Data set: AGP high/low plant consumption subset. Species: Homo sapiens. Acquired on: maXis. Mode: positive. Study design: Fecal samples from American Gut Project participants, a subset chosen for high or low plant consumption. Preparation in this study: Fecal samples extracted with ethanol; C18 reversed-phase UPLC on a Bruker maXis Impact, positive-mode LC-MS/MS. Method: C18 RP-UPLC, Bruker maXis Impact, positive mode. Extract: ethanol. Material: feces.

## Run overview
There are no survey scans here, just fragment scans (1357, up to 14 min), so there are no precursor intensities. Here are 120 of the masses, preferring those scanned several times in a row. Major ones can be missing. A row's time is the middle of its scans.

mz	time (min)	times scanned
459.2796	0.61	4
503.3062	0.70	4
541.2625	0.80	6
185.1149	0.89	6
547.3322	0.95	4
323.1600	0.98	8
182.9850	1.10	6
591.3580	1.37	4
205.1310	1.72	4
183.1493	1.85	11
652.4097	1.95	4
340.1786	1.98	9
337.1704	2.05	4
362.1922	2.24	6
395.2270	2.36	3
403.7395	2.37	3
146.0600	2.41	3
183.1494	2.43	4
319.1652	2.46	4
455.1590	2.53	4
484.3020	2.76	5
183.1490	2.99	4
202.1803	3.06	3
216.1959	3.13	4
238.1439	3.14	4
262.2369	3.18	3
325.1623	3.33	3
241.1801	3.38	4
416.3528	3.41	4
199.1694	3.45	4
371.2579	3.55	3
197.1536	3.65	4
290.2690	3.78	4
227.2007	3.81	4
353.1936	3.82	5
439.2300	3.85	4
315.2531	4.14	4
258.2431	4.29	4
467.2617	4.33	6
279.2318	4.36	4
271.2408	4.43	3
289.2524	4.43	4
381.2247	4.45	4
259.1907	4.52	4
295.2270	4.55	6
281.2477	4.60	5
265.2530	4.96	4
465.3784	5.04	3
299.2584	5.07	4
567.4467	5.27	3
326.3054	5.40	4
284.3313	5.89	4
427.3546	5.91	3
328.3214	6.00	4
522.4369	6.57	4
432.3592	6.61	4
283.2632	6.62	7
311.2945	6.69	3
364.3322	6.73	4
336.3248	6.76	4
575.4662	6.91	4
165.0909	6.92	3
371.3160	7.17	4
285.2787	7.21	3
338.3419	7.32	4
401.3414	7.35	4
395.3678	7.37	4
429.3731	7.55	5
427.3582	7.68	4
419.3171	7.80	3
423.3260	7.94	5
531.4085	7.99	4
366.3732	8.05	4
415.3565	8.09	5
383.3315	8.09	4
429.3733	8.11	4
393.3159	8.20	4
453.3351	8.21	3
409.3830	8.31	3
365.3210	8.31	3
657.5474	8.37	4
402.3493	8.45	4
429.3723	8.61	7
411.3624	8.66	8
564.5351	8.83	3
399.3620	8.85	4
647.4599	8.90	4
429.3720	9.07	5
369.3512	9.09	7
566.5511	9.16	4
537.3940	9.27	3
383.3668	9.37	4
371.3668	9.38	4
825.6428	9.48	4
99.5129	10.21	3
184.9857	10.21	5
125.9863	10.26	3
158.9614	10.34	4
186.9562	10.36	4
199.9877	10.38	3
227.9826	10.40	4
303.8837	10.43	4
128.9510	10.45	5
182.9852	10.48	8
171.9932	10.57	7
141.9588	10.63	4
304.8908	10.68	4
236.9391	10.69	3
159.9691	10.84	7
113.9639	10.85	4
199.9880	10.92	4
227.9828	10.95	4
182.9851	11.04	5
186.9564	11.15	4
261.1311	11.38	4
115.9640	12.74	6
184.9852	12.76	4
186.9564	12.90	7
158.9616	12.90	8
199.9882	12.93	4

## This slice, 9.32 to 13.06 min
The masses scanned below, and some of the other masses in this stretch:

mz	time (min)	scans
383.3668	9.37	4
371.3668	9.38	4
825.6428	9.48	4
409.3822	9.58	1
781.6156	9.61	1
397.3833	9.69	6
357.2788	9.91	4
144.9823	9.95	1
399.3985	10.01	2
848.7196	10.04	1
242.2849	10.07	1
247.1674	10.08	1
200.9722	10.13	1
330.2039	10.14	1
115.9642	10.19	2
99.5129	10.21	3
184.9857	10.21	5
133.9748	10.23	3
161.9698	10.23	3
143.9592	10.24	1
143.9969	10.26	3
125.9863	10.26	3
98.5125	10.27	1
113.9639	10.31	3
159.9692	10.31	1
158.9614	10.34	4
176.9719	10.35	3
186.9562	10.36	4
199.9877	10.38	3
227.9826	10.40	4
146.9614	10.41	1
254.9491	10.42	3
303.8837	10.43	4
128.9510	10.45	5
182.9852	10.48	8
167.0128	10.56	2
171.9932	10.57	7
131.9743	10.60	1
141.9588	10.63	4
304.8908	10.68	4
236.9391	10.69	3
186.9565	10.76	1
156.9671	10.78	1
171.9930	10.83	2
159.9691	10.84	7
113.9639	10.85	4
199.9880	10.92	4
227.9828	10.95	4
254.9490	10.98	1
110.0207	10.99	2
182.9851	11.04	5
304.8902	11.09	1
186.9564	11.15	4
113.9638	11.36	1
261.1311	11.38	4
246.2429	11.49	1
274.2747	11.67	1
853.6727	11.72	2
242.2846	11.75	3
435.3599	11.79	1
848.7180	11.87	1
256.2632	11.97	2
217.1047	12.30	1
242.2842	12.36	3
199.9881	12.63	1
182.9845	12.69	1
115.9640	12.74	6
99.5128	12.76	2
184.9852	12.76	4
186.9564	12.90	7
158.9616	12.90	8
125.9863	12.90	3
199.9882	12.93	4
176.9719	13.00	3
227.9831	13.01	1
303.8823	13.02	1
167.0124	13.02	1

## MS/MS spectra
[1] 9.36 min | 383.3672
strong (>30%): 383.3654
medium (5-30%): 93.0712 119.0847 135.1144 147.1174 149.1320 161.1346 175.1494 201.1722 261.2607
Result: Tentative composition C28H47+.

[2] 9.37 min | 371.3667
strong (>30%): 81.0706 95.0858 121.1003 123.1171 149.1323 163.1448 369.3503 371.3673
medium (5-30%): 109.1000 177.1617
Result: Composition C27H47+; not identified further. A better scan would help confirm this.

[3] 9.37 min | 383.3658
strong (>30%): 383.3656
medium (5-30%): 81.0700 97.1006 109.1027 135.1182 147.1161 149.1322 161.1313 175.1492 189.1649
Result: Tentative composition C28H47+.

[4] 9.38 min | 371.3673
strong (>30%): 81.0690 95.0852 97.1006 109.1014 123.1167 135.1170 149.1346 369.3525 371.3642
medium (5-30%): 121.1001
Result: By mass alone: 135.1170 C10H15+, 123.1167 C9H15+, 109.1014 C8H13+, 97.1006 C7H13+, 95.0852 C7H11+.

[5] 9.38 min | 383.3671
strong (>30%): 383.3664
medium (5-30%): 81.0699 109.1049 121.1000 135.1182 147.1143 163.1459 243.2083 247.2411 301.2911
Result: Tentative composition C28H47+.

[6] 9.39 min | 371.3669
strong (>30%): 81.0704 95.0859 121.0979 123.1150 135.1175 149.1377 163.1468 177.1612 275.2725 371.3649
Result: By mass alone: 135.1175 C10H15+, 95.0859 C7H11+, 81.0704 C6H9+.

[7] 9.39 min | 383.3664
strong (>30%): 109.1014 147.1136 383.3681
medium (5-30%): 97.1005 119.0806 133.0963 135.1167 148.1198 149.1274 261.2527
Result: Composition C28H47+; not identified further.

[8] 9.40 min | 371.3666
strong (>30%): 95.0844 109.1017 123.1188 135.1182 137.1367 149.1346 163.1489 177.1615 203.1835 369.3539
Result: By mass alone: 163.1489 C12H19+, 109.1017 C8H13+.

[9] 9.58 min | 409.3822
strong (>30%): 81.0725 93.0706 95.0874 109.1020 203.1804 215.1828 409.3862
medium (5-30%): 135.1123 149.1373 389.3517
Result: By mass alone: 135.1123 C5H15N2O2+, 109.1020 C8H13+, 93.0706 C7H9+.

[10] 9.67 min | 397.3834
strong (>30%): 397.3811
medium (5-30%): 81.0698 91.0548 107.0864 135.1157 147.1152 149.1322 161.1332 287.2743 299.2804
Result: Tentative composition C29H49+.

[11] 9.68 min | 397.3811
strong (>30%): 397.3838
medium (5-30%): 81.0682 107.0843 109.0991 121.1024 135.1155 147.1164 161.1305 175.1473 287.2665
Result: Tentative composition C29H49+. A better scan would help confirm this.

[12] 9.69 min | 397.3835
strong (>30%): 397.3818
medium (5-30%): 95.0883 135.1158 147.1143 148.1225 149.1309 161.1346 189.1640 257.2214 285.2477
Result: Tentative composition C29H49+.

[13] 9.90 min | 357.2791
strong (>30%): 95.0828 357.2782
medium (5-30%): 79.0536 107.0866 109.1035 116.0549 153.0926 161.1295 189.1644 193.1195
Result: Tentative composition C24H37O2+.

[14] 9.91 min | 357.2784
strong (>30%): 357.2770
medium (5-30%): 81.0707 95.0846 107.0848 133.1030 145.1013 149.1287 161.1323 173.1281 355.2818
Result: Tentative composition C24H37O2+.

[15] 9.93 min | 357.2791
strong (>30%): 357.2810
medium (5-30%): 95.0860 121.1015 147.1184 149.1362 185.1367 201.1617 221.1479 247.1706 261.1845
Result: Composition C24H37O2+; not identified further.

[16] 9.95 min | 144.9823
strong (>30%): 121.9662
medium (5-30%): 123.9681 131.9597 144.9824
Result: Reads as inorganic or metal-containing ion. Estimated probability 0.80.

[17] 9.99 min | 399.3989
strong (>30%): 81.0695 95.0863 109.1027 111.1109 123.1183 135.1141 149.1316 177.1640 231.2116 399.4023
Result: By mass alone: 95.0863 C7H11+, 81.0695 C6H9+.

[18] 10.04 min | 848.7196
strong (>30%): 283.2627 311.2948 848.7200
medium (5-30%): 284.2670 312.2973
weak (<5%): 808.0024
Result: Tentatively CCCCCCCCCCCCCCCCCC(=O)OCCOCCOCCOCCOCCOCCOCCOC(=O)CCCCCCCCCCCCCCC or a related isomer (C48H94O10, [M+NH4]+). Estimated probability 0.53.
Fragment ions: 283.2627 = C18H35O2+ | 311.2948 = C20H39O2+ | 848.7200 = C48H98NO10+ (precursor)
Chance of each structure for C48H94O10 [M+NH4]+: CCCCCCCCCCCCCCCCCC(=O)OCCOCCOCCOCCOCCOCCOCCOC(=O)CCCCCCCCCCCCCCC: 0.44 | other: 0.56

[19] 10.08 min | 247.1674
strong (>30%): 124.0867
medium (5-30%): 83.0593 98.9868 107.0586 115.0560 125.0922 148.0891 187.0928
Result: Tentative composition C12H19N6+. A better scan would help confirm this. Estimated probability 0.65.
Fragment ions: 124.0867 = C6H10N3+ loss of C6H9N3

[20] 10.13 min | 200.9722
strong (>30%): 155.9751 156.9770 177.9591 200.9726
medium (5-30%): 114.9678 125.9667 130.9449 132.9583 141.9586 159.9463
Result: Reads as inorganic or metal-containing ion. Estimated probability 0.65.

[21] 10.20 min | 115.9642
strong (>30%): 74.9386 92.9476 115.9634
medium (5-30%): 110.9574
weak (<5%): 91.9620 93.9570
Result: Reads as inorganic or metal-containing ion. Estimated probability 0.80.

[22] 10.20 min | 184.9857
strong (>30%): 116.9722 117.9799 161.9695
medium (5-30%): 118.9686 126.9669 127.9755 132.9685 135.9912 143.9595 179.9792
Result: Reads as inorganic or metal-containing ion. Estimated probability 0.80.

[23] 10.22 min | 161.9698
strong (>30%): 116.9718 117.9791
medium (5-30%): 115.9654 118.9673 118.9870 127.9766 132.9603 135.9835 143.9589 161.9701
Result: Reads as inorganic or metal-containing ion. Estimated probability 0.80.

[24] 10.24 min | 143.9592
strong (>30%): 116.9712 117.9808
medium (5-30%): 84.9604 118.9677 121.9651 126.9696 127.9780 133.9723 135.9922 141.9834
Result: Reads as inorganic or metal-containing ion. Estimated probability 0.80.

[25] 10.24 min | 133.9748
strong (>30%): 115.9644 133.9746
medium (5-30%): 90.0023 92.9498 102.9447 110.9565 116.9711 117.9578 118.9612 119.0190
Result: Reads as inorganic or metal-containing ion. Estimated probability 0.80.

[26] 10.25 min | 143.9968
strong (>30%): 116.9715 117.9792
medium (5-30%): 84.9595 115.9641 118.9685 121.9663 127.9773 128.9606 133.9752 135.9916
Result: Reads as inorganic or metal-containing ion. Estimated probability 0.80.

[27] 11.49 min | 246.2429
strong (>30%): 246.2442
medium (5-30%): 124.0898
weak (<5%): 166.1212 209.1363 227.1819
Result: Tentative composition C14H32NO2+.

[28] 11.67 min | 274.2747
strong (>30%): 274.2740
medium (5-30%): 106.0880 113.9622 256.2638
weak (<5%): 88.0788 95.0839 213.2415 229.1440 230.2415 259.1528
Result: Tentative composition C16H36NO2+.

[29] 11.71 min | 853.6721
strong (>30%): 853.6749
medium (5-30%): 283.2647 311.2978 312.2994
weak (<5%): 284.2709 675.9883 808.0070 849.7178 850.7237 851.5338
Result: Tentative composition C48H94NaO10+. This ion alone may not settle the call.

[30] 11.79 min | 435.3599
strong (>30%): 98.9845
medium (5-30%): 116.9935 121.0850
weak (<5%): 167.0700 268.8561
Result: Ion C24H52O4P+, likely [M+H]+ of C24H51O4P; structure open. Estimated probability 0.86.
Fragment ions: 98.9845 = H4O4P+
Chance of each structure for C24H51O4P [M+H]+: Tris(2-ethylhexyl)phosphate, CCCCC(CC)COP(=O)(OCC(CC)CCCC)OCC(CC)CCCC: 0.33 | didodecyl hydrogen phosphate, CCCCCCCCCCCCOP(=O)(O)OCCCCCCCCCCCC: 0.03 | other: 0.64

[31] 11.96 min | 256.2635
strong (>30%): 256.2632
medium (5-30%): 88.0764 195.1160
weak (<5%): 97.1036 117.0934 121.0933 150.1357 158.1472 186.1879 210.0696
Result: Ion C16H34NO+, likely [M+H]+ of C16H33NO; structure open.

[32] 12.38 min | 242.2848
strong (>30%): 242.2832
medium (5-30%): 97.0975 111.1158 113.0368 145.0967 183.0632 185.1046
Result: Tentative composition C16H36N+.

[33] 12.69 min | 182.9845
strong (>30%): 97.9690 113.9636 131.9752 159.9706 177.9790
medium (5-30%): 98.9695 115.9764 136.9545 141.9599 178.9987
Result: Reads as inorganic or metal-containing ion. Estimated probability 0.80.

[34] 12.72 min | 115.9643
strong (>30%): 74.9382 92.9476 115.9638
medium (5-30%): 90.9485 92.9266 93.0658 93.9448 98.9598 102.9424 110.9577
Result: Reads as inorganic or metal-containing ion. Estimated probability 0.80.

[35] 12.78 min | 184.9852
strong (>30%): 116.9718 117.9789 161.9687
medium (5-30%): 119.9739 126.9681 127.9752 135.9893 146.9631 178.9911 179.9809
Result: Reads as inorganic or metal-containing ion. Estimated probability 0.80.

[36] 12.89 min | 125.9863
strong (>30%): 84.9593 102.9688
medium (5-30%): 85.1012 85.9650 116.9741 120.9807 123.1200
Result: Reads as inorganic or metal-containing ion. Estimated probability 0.80.

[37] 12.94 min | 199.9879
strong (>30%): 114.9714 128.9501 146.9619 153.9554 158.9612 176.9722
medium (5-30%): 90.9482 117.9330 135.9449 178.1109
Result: Reads as inorganic or metal-containing ion. Estimated probability 0.80.

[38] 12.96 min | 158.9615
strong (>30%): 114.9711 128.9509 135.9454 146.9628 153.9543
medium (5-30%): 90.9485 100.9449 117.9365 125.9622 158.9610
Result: Reads as salt cluster ion. Estimated probability 0.80.

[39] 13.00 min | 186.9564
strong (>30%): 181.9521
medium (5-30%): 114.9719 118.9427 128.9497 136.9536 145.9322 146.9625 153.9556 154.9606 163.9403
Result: Reads as inorganic or metal-containing ion. Estimated probability 0.80.

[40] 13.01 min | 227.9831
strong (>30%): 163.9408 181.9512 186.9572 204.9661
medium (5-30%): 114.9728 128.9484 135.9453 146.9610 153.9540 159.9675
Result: Reads as inorganic or metal-containing ion. Estimated probability 0.80.

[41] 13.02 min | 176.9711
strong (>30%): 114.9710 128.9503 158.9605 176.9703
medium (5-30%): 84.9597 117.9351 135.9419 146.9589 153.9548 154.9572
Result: Reads as inorganic or metal-containing ion. Estimated probability 0.80.

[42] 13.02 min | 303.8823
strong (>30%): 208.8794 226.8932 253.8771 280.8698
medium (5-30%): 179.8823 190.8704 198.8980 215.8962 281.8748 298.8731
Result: Reads as inorganic or metal-containing ion. Estimated probability 0.65.

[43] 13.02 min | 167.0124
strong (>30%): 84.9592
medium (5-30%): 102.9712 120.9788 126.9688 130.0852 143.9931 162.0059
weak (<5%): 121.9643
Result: Reads as inorganic or metal-containing ion. Estimated probability 0.80.

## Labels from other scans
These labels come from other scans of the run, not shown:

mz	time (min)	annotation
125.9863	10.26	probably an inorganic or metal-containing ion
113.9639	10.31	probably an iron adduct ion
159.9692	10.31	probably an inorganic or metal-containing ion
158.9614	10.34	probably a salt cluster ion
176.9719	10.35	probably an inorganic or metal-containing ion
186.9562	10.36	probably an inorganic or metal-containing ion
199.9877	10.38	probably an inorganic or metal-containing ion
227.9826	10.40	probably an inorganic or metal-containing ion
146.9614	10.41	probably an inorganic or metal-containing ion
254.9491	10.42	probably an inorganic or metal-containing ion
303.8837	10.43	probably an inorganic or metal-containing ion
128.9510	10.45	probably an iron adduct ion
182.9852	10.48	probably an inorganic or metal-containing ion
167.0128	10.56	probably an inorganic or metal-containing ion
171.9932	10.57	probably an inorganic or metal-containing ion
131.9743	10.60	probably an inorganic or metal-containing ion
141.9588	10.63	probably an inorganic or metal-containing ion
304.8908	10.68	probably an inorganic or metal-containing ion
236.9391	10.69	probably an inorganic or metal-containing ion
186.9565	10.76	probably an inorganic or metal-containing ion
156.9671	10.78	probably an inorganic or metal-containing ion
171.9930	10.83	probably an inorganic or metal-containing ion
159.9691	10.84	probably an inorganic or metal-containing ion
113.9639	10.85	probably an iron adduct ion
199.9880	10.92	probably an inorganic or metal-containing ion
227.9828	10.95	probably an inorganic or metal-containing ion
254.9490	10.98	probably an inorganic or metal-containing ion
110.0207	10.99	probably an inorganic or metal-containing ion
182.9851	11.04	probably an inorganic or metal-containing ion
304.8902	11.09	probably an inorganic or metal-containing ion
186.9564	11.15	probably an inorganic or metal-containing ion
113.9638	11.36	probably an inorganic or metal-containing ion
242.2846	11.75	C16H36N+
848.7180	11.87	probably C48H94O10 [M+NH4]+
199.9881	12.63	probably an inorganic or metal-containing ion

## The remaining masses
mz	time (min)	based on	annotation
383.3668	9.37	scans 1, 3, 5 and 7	tentatively C28H47+
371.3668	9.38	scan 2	probably C27H47+
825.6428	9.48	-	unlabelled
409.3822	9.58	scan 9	unlabelled
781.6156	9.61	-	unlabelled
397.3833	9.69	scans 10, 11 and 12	tentatively C29H49+
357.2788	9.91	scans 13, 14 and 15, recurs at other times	tentatively C24H37O2+ (perhaps background, or a peak's tail)
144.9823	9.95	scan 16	probably an inorganic or metal-containing ion
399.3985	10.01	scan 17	unlabelled
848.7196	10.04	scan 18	tentatively CCCCCCCCCCCCCCCCCC(=O)OCCOCCOCCOCCOCCOCCOCCOC(=O)CCCCCCCCCCCCCCC or an isomer, C48H94O10 [M+NH4]+, usually a lab contaminant
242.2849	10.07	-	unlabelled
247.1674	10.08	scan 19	tentatively C12H19N6+
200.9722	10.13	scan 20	probably an inorganic or metal-containing ion
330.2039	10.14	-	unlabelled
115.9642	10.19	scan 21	probably an inorganic or metal-containing ion
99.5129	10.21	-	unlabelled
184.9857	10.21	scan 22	probably an inorganic or metal-containing ion
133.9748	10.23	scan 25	probably an inorganic or metal-containing ion
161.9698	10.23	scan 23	probably an inorganic or metal-containing ion
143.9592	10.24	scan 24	probably an inorganic or metal-containing ion
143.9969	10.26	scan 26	probably an inorganic or metal-containing ion
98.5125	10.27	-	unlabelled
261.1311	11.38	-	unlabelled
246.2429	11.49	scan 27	tentatively C14H32NO2+
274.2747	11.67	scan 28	tentatively C16H36NO2+
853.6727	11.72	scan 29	tentatively C48H94NaO10+
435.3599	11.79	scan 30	probably C24H51O4P [M+H]+
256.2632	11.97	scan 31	probably C16H33NO [M+H]+
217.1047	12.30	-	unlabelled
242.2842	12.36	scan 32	tentatively C16H36N+
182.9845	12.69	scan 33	probably an inorganic or metal-containing ion
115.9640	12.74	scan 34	probably an inorganic or metal-containing ion
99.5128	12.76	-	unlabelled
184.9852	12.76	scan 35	probably an inorganic or metal-containing ion
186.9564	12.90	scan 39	probably an inorganic or metal-containing ion
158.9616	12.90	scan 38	probably a salt cluster ion
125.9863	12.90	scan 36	probably an inorganic or metal-containing ion
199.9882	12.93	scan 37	probably an inorganic or metal-containing ion
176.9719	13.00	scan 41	probably an inorganic or metal-containing ion
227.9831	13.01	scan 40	probably an inorganic or metal-containing ion
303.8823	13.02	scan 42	probably an inorganic or metal-containing ion
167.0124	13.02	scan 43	probably an inorganic or metal-containing ion